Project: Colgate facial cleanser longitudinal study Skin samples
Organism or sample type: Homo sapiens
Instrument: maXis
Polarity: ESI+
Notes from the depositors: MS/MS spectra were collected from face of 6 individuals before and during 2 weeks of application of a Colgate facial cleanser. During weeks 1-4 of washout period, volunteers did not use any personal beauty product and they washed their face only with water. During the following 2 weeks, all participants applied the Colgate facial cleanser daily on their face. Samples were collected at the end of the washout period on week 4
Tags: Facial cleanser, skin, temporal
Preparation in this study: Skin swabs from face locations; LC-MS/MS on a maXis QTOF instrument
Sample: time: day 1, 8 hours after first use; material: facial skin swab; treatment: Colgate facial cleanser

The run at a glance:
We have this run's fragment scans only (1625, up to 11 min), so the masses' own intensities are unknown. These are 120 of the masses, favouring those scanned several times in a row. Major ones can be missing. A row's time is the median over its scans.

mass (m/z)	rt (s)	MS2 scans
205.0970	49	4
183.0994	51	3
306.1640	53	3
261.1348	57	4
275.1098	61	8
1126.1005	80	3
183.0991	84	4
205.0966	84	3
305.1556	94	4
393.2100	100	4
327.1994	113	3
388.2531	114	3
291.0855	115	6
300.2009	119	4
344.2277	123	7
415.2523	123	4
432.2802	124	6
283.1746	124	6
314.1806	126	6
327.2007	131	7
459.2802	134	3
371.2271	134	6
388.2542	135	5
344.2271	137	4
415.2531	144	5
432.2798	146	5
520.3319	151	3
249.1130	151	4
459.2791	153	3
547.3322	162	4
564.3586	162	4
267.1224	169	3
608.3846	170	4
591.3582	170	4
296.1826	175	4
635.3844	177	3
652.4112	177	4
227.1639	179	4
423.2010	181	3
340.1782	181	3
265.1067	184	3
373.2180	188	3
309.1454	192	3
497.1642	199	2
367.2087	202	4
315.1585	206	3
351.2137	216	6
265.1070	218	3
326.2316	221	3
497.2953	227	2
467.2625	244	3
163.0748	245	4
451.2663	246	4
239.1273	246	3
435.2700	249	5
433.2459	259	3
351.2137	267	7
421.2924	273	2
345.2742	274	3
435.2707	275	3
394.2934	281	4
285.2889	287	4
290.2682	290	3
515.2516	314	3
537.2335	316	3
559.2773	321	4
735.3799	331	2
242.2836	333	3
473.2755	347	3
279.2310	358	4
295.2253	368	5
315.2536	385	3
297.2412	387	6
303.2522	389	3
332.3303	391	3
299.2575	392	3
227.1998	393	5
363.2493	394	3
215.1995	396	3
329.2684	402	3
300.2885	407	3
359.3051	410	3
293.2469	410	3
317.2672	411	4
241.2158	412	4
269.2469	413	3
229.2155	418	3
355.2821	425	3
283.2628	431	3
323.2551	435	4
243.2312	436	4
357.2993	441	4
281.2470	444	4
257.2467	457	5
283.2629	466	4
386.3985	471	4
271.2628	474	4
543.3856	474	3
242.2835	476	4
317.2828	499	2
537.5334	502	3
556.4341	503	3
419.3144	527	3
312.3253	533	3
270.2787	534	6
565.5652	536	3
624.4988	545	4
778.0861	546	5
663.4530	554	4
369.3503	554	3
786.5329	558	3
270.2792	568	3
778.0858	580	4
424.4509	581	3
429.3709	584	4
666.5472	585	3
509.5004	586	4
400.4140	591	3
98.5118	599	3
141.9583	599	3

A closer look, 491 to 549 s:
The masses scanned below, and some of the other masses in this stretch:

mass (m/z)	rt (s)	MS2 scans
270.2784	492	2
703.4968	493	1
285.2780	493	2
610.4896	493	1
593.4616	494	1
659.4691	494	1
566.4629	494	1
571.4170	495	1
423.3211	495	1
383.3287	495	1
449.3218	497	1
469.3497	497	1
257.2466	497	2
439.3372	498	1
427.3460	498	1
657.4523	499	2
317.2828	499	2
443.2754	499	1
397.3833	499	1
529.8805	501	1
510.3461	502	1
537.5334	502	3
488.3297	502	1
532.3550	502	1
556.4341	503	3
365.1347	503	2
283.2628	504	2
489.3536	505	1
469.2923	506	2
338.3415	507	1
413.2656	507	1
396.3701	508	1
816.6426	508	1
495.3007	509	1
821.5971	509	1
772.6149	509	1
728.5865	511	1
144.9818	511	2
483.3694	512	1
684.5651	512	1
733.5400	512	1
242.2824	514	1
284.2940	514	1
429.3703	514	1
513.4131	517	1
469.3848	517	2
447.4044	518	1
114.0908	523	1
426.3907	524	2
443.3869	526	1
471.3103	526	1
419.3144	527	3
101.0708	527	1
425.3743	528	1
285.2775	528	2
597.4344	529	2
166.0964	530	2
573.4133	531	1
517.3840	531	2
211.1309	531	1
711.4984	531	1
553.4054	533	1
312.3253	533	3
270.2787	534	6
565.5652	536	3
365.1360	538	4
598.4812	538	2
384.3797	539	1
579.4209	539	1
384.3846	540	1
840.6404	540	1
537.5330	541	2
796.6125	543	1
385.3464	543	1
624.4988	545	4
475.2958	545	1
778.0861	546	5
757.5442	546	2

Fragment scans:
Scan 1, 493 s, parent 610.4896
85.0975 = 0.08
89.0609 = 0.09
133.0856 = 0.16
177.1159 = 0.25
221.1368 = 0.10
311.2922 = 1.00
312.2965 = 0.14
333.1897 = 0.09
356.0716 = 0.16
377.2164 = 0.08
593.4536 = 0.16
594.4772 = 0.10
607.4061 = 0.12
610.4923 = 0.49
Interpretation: Ion formula C32H68NO9+; adduct and structure open. This ion alone may not settle the call.
Annotated peaks:
- 311.2922 C20H39O2+
- 333.1897 C16H29O7+
- 610.4923 precursor

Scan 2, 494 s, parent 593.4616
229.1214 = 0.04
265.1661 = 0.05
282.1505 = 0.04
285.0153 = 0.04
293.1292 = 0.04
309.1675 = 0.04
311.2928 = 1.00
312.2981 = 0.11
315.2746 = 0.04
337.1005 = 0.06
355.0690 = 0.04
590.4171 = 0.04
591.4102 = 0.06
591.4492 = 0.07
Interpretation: Tentative composition C32H65O9+.
Annotated peaks:
- 265.1661 C12H25O6+
- 311.2928 C20H39O2+

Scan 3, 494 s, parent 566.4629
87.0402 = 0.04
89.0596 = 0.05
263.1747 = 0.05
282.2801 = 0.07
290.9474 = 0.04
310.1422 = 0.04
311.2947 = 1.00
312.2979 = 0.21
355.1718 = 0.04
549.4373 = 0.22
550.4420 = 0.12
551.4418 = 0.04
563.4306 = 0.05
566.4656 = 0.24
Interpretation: Tentatively CCCCCCCCCCCCCCCCCC(=O)OCCOCCOCCOCCOCCOCCO or a related isomer (C30H60O8, [M+NH4]+). Class: Fatty Acyls. A better scan would help confirm this.
Annotated peaks:
- 282.2801 C18H36NO+
- 311.2947 C20H39O2+
- 549.4373 C30H61O8+ loss of NH3
- 566.4656 precursor

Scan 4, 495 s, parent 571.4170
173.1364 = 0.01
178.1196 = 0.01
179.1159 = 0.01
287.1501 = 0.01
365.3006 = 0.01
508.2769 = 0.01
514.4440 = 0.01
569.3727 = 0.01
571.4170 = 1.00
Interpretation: Elutes with scan 3, and together they fit one molecule, C30H60O8, as [M+NH4]+ there and [M+Na]+ here. So this ion is probably C30H60NaO8+.

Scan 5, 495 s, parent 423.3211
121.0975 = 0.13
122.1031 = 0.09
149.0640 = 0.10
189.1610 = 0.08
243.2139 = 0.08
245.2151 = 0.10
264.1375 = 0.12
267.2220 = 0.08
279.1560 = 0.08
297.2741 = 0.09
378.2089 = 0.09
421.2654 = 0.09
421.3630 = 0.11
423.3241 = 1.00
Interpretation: Tentative composition C29H43O2+. A better scan would help confirm this.

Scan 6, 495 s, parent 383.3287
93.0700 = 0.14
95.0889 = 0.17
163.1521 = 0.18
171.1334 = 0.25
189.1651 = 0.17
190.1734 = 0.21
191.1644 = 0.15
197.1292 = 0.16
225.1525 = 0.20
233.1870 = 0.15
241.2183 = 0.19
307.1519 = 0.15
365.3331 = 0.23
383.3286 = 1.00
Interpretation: Tentative composition C27H43O+. A better scan would help confirm this. Some main peaks are unassigned, so the spectrum may be mixed.

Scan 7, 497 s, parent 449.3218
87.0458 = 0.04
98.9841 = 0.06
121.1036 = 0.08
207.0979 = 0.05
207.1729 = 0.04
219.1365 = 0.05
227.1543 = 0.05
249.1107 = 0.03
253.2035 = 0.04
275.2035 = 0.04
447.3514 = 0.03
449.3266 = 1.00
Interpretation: Tentative composition C25H46NaO5+. This ion alone may not settle the call.

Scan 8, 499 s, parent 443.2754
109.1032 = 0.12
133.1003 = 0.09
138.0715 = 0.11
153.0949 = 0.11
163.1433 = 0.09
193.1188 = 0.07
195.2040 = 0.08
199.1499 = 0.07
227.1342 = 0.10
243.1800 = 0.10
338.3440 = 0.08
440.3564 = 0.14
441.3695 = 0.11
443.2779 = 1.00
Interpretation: Tentative composition C25H40NaO5+. This ion alone may not settle the call.

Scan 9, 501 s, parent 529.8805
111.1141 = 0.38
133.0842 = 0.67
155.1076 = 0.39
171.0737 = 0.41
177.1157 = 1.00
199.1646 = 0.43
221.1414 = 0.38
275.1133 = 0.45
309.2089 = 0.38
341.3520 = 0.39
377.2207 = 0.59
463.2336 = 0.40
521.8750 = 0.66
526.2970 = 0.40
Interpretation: Fragments with one fitting formula: 155.1076 C9H15O2+.

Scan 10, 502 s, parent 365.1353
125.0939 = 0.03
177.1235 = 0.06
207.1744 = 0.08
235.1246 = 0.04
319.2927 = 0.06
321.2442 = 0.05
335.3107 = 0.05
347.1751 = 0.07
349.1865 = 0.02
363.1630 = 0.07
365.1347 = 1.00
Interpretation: Tentative composition C20H22NaO5+. A better scan would help confirm this.

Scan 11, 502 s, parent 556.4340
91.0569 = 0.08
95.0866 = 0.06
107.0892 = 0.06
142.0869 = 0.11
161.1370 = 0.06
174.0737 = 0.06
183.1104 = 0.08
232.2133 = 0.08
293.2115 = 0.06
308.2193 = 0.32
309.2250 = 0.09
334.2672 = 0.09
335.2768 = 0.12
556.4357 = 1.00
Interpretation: Fragments with one fitting formula: 142.0869 C7H12NO2+, 95.0866 C7H11+.

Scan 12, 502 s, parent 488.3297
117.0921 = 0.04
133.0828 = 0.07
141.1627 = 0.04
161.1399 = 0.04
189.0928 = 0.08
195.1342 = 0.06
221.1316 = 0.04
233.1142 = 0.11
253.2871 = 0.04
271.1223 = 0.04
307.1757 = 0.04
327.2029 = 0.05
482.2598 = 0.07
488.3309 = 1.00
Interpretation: Fragments with one fitting formula: 161.1399 C6H17N4O+, 141.1627 C10H21+, 117.0921 C6H13O2+.

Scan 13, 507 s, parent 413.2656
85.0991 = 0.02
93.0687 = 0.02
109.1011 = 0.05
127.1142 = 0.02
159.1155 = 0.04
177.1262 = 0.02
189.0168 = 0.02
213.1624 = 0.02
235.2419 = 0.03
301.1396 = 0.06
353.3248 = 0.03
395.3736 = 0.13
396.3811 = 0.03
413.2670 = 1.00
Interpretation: Tentative composition C24H38NaO4+.
Chance of each structure for C24H38O4 [M+Na]+:
- Diisooctyl phthalate, CC(C)CCCCCOC(=O)c1ccccc1C(=O)OCCCCCC(C)C: 34%
- Dioctyl Phthalate, CCCCCCCCOC(=O)c1ccccc1C(=O)OCCCCCCCC: 8%
- CCCCCCC(C)OC(=O)c1ccccc1C(=O)OC(C)CCCCCC: 3%
- other: 55%
Annotated peaks:
- 93.0687 C7H9+
- 109.1011 C8H13+
- 235.2419 C17H31+ loss of C7H7NaO4
- 301.1396 C16H22NaO4+ loss of C8H16
- 413.2670 precursor

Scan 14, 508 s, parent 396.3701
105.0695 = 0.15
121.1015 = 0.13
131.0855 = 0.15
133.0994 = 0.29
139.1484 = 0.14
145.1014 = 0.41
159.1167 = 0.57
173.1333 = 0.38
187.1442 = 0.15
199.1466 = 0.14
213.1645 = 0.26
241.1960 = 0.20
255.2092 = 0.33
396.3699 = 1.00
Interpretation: Tentative composition C29H47+. The selected precursor is its M+1 isotope peak.

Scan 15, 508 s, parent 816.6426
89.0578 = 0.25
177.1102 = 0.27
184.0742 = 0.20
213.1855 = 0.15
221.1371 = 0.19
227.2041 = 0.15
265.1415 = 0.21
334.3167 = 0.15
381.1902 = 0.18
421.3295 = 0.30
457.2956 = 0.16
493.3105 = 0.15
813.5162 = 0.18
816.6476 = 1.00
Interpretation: [M+H]+ of PC 38:1, C46H90NO8P (rule-based lipid annotation). Only the total of carbons and double bonds is known.
Annotated peaks:
- 213.1855 C13H25O2+
- 265.1415 C15H21O4+
- 421.3295 C26H45O4+
- 816.6476 precursor

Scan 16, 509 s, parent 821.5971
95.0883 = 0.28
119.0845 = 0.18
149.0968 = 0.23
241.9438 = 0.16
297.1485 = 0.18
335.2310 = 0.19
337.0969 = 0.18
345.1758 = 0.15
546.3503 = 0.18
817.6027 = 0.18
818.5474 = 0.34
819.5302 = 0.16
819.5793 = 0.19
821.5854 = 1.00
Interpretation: Tentative composition C42H86NaO13+. This ion alone may not settle the call.

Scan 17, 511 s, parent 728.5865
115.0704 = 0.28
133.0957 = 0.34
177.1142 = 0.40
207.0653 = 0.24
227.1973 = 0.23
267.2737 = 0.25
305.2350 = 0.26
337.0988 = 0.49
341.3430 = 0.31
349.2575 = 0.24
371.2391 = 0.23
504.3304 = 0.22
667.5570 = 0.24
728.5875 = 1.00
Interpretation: Tentative composition C38H82NO11+. A better scan would help confirm this.

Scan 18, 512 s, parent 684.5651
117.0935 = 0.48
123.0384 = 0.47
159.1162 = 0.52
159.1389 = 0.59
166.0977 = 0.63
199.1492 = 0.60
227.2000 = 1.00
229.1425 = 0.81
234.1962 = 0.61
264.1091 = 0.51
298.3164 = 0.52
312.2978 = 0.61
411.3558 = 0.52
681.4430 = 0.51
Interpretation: Tentative composition C36H78NO10+. A better scan would help confirm this.

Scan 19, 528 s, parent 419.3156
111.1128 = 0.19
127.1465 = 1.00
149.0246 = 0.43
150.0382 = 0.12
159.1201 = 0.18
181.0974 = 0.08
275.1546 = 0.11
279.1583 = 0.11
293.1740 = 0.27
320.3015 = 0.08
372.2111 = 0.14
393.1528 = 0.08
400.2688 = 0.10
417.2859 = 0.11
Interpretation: Ion formula C26H43O4+; adduct and structure open. A better scan would help confirm this. Some main peaks are unassigned, so the spectrum may be mixed.

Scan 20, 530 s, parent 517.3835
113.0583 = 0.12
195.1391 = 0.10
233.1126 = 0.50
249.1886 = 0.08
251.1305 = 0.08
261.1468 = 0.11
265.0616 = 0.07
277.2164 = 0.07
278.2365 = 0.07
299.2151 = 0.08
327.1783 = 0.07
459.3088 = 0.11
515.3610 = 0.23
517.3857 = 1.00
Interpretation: C30H54NaO5+; most likely C30H54O5 as [M+Na]+. No structure assigned. A better scan would help confirm this.
Annotated peaks:
- 195.1391 C12H19O2+
- 233.1126 C12H18NaO3+
- 277.2164 C18H29O2+
- 459.3088 C26H44NaO5+ loss of C4H10
- 517.3857 precursor

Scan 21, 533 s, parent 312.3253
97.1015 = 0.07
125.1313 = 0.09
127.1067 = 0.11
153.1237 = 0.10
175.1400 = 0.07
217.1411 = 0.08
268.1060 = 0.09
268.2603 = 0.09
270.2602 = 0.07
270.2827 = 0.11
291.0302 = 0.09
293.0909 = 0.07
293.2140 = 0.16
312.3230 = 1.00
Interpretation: Tentative composition C20H42NO+. A better scan would help confirm this.

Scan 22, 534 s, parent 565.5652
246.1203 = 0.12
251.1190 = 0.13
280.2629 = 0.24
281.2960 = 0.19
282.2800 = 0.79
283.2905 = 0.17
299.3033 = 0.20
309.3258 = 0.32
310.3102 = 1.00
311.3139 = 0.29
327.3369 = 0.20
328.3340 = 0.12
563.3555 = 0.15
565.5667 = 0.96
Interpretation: Tentative composition C36H73N2O2+.
Chance of each structure for C36H72N2O2 [M+H]+:
- N-[2-(hexadecanoylamino)ethyl]octadecanamide, CCCCCCCCCCCCCCCCCC(=O)NCCNC(=O)CCCCCCCCCCCCCCC: 20%
- N-[4-(hexadecanoylamino)butyl]hexadecanamide, CCCCCCCCCCCCCCCC(=O)NCCCCNC(=O)CCCCCCCCCCCCCCC: 8%
- other: 72%
Annotated peaks:
- 280.2629 C18H34NO+
- 281.2960 C18H37N2+
- 282.2800 C18H36NO+
- 299.3033 C18H39N2O+
- 309.3258 C20H41N2+
- 310.3102 C20H40NO+
- 327.3369 C20H43N2O+
- 565.5667 precursor

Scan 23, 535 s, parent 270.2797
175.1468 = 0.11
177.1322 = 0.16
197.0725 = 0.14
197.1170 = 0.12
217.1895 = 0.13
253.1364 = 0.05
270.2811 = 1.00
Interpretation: Tentative composition C17H36NO+. A better scan would help confirm this.

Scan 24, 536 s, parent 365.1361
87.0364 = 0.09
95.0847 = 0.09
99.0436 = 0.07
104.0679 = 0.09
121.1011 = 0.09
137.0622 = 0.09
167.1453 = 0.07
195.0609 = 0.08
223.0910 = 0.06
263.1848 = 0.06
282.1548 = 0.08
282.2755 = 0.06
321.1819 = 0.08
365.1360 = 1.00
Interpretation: Tentative composition C20H22NaO5+. A better scan would help confirm this.

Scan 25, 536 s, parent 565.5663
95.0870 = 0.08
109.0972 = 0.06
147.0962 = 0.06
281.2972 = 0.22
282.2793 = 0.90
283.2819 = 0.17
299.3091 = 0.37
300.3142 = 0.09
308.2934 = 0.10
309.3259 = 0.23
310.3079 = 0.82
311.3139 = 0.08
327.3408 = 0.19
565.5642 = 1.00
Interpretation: [M+H]+ of C36H72N2O2; probably N-[2-(hexadecanoylamino)ethyl]octadecanamide, CCCCCCCCCCCCCCCCCC(=O)NCCNC(=O)CCCCCCCCCCCCCCC or a near isomer.
Annotated peaks:
- 282.2793 C18H36NO+
- 308.2934 C20H38NO+
- 309.3259 C20H41N2+
- 310.3079 C20H40NO+
- 565.5642 precursor

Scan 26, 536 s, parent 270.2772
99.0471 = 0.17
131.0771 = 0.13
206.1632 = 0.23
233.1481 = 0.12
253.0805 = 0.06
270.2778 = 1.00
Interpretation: Tentative composition C17H36NO+. A better scan would help confirm this.

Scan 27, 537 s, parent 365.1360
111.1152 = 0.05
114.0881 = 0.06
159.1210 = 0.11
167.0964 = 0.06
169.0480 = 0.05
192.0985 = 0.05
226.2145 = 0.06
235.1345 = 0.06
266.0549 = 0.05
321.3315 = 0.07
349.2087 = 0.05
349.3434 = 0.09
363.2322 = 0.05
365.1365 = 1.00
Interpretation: Tentative composition C20H22NaO5+. A better scan would help confirm this.

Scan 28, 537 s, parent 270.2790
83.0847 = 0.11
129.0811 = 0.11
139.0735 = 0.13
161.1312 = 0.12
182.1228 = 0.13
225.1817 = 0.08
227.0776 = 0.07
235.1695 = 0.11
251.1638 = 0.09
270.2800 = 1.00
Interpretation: Tentative composition C17H36NO+.

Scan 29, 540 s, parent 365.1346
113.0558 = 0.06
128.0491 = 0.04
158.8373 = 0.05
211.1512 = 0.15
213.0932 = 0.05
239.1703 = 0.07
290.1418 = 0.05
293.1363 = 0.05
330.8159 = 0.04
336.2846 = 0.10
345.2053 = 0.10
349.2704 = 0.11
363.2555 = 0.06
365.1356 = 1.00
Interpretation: Tentative composition C20H22NaO5+. A better scan would help confirm this.

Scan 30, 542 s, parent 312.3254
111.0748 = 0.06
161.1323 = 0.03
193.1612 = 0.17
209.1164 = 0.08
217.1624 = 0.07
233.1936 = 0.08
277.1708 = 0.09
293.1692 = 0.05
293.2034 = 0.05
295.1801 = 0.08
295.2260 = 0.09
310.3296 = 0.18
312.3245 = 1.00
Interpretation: Tentative composition C20H42NO+. A better scan would help confirm this.

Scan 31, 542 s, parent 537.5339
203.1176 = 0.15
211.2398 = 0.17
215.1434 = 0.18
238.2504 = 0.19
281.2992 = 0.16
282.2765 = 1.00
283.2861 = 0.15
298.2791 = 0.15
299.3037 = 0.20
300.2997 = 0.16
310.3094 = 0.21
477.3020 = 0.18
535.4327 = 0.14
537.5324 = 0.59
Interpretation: Tentative composition C34H69N2O2+.

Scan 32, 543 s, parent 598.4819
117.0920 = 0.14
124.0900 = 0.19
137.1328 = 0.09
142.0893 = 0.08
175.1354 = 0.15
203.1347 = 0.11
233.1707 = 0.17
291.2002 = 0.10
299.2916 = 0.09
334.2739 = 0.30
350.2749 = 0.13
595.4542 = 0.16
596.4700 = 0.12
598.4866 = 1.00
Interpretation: Fragments with one fitting formula: 137.1328 C10H17+, 117.0920 C6H13O2+.

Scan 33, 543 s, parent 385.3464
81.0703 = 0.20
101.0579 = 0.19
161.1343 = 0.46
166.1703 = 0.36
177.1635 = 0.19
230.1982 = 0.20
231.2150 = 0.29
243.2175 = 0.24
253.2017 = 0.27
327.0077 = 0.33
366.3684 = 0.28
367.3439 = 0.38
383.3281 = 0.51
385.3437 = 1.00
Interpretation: Tentative composition C27H45O+. Some main peaks are unassigned, so the spectrum may be mixed.

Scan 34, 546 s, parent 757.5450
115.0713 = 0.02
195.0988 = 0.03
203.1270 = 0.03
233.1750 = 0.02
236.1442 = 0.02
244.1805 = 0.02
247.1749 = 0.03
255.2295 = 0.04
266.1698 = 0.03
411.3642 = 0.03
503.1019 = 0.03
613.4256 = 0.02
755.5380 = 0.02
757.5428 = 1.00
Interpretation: Tentative composition C40H78NaO11+. This ion alone may not settle the call.

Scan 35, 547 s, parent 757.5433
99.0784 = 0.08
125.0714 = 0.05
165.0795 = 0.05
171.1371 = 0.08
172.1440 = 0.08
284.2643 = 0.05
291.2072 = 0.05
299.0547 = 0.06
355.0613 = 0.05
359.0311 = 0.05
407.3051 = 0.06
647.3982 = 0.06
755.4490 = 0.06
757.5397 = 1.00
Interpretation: Tentative composition C40H78NaO11+. This ion alone may not settle the call.

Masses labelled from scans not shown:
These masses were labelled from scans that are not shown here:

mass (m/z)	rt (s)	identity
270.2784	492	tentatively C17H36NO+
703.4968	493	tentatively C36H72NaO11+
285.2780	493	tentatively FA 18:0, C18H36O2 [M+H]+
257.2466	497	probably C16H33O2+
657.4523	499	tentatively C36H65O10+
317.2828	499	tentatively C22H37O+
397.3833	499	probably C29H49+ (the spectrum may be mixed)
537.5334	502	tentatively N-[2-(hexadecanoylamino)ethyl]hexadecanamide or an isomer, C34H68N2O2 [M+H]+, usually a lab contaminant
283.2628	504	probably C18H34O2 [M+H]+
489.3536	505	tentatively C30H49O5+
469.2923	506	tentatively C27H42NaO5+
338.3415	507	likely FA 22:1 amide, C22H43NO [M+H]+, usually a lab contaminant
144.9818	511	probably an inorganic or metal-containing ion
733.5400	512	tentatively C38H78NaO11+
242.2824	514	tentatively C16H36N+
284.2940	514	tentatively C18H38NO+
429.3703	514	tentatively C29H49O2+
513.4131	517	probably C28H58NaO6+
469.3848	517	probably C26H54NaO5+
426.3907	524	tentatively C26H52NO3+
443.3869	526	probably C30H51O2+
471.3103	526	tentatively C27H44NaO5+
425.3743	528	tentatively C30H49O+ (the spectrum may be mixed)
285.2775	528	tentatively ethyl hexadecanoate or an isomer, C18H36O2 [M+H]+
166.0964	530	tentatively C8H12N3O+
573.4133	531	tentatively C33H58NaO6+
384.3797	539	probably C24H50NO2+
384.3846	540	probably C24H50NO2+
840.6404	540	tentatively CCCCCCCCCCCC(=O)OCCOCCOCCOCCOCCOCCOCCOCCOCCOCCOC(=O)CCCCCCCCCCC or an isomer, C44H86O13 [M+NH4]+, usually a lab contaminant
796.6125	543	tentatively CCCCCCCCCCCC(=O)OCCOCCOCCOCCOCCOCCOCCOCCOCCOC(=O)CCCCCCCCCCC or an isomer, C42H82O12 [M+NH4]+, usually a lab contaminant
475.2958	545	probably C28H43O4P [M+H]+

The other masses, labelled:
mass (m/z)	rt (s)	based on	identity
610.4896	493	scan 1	probably C32H68NO9+
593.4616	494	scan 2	tentatively C32H65O9+
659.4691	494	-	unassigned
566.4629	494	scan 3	tentatively CCCCCCCCCCCCCCCCCC(=O)OCCOCCOCCOCCOCCOCCO or an isomer, C30H60O8 [M+NH4]+, usually a lab contaminant
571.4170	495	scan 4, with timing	probably [M+Na]+ of the molecule that gives 566.4629 (tentatively CCCCCCCCCCCCCCCCCC(=O)OCCOCCOCCOCCOCCOCCO or an isomer), usually a lab contaminant
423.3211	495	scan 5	tentatively C29H43O2+
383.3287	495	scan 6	tentatively C27H43O+ (the spectrum may be mixed)
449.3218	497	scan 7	tentatively C25H46NaO5+
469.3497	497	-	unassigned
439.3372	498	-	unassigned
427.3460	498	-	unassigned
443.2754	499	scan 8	tentatively C25H40NaO5+
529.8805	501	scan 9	unassigned
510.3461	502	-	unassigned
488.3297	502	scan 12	unassigned
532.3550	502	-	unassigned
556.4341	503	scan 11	unassigned
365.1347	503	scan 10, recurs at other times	tentatively C20H22NaO5+ (perhaps background, or a peak's tail)
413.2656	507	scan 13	tentatively C24H38NaO4+
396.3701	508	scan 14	perhaps an isotope peak of C29H47+
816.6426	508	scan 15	PC 38:1, C46H90NO8P [M+H]+
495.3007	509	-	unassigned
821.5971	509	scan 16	tentatively C42H86NaO13+
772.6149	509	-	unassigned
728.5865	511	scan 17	tentatively C38H82NO11+
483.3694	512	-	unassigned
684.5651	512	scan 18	tentatively C36H78NO10+
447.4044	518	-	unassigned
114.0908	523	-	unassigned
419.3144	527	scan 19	probably C26H43O4+ (the spectrum may be mixed)
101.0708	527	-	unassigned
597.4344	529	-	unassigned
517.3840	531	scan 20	probably C30H54O5 [M+Na]+
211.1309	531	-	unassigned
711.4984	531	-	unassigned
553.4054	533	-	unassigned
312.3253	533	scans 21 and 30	tentatively C20H42NO+
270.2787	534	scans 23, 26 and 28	tentatively C17H36NO+
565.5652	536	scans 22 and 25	likely N-[2-(hexadecanoylamino)ethyl]octadecanamide or an isomer, C36H72N2O2 [M+H]+, usually a lab contaminant
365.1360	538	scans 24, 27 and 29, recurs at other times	tentatively C20H22NaO5+ (perhaps background, or a peak's tail)
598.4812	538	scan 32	unassigned
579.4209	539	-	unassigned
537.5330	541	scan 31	tentatively C34H69N2O2+
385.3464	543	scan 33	tentatively C27H45O+ (the spectrum may be mixed)
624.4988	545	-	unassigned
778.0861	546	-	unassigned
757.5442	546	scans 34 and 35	tentatively C40H78NaO11+

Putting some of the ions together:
- At 494 s, 2 masses probably come from one molecule, tentatively CCCCCCCCCCCCCCCCCC(=O)OCCOCCOCCOCCOCCOCCO or an isomer (C30H60O8), usually a lab contaminant: 566.4629 [M+NH4]+ and 571.4170 [M+Na]+.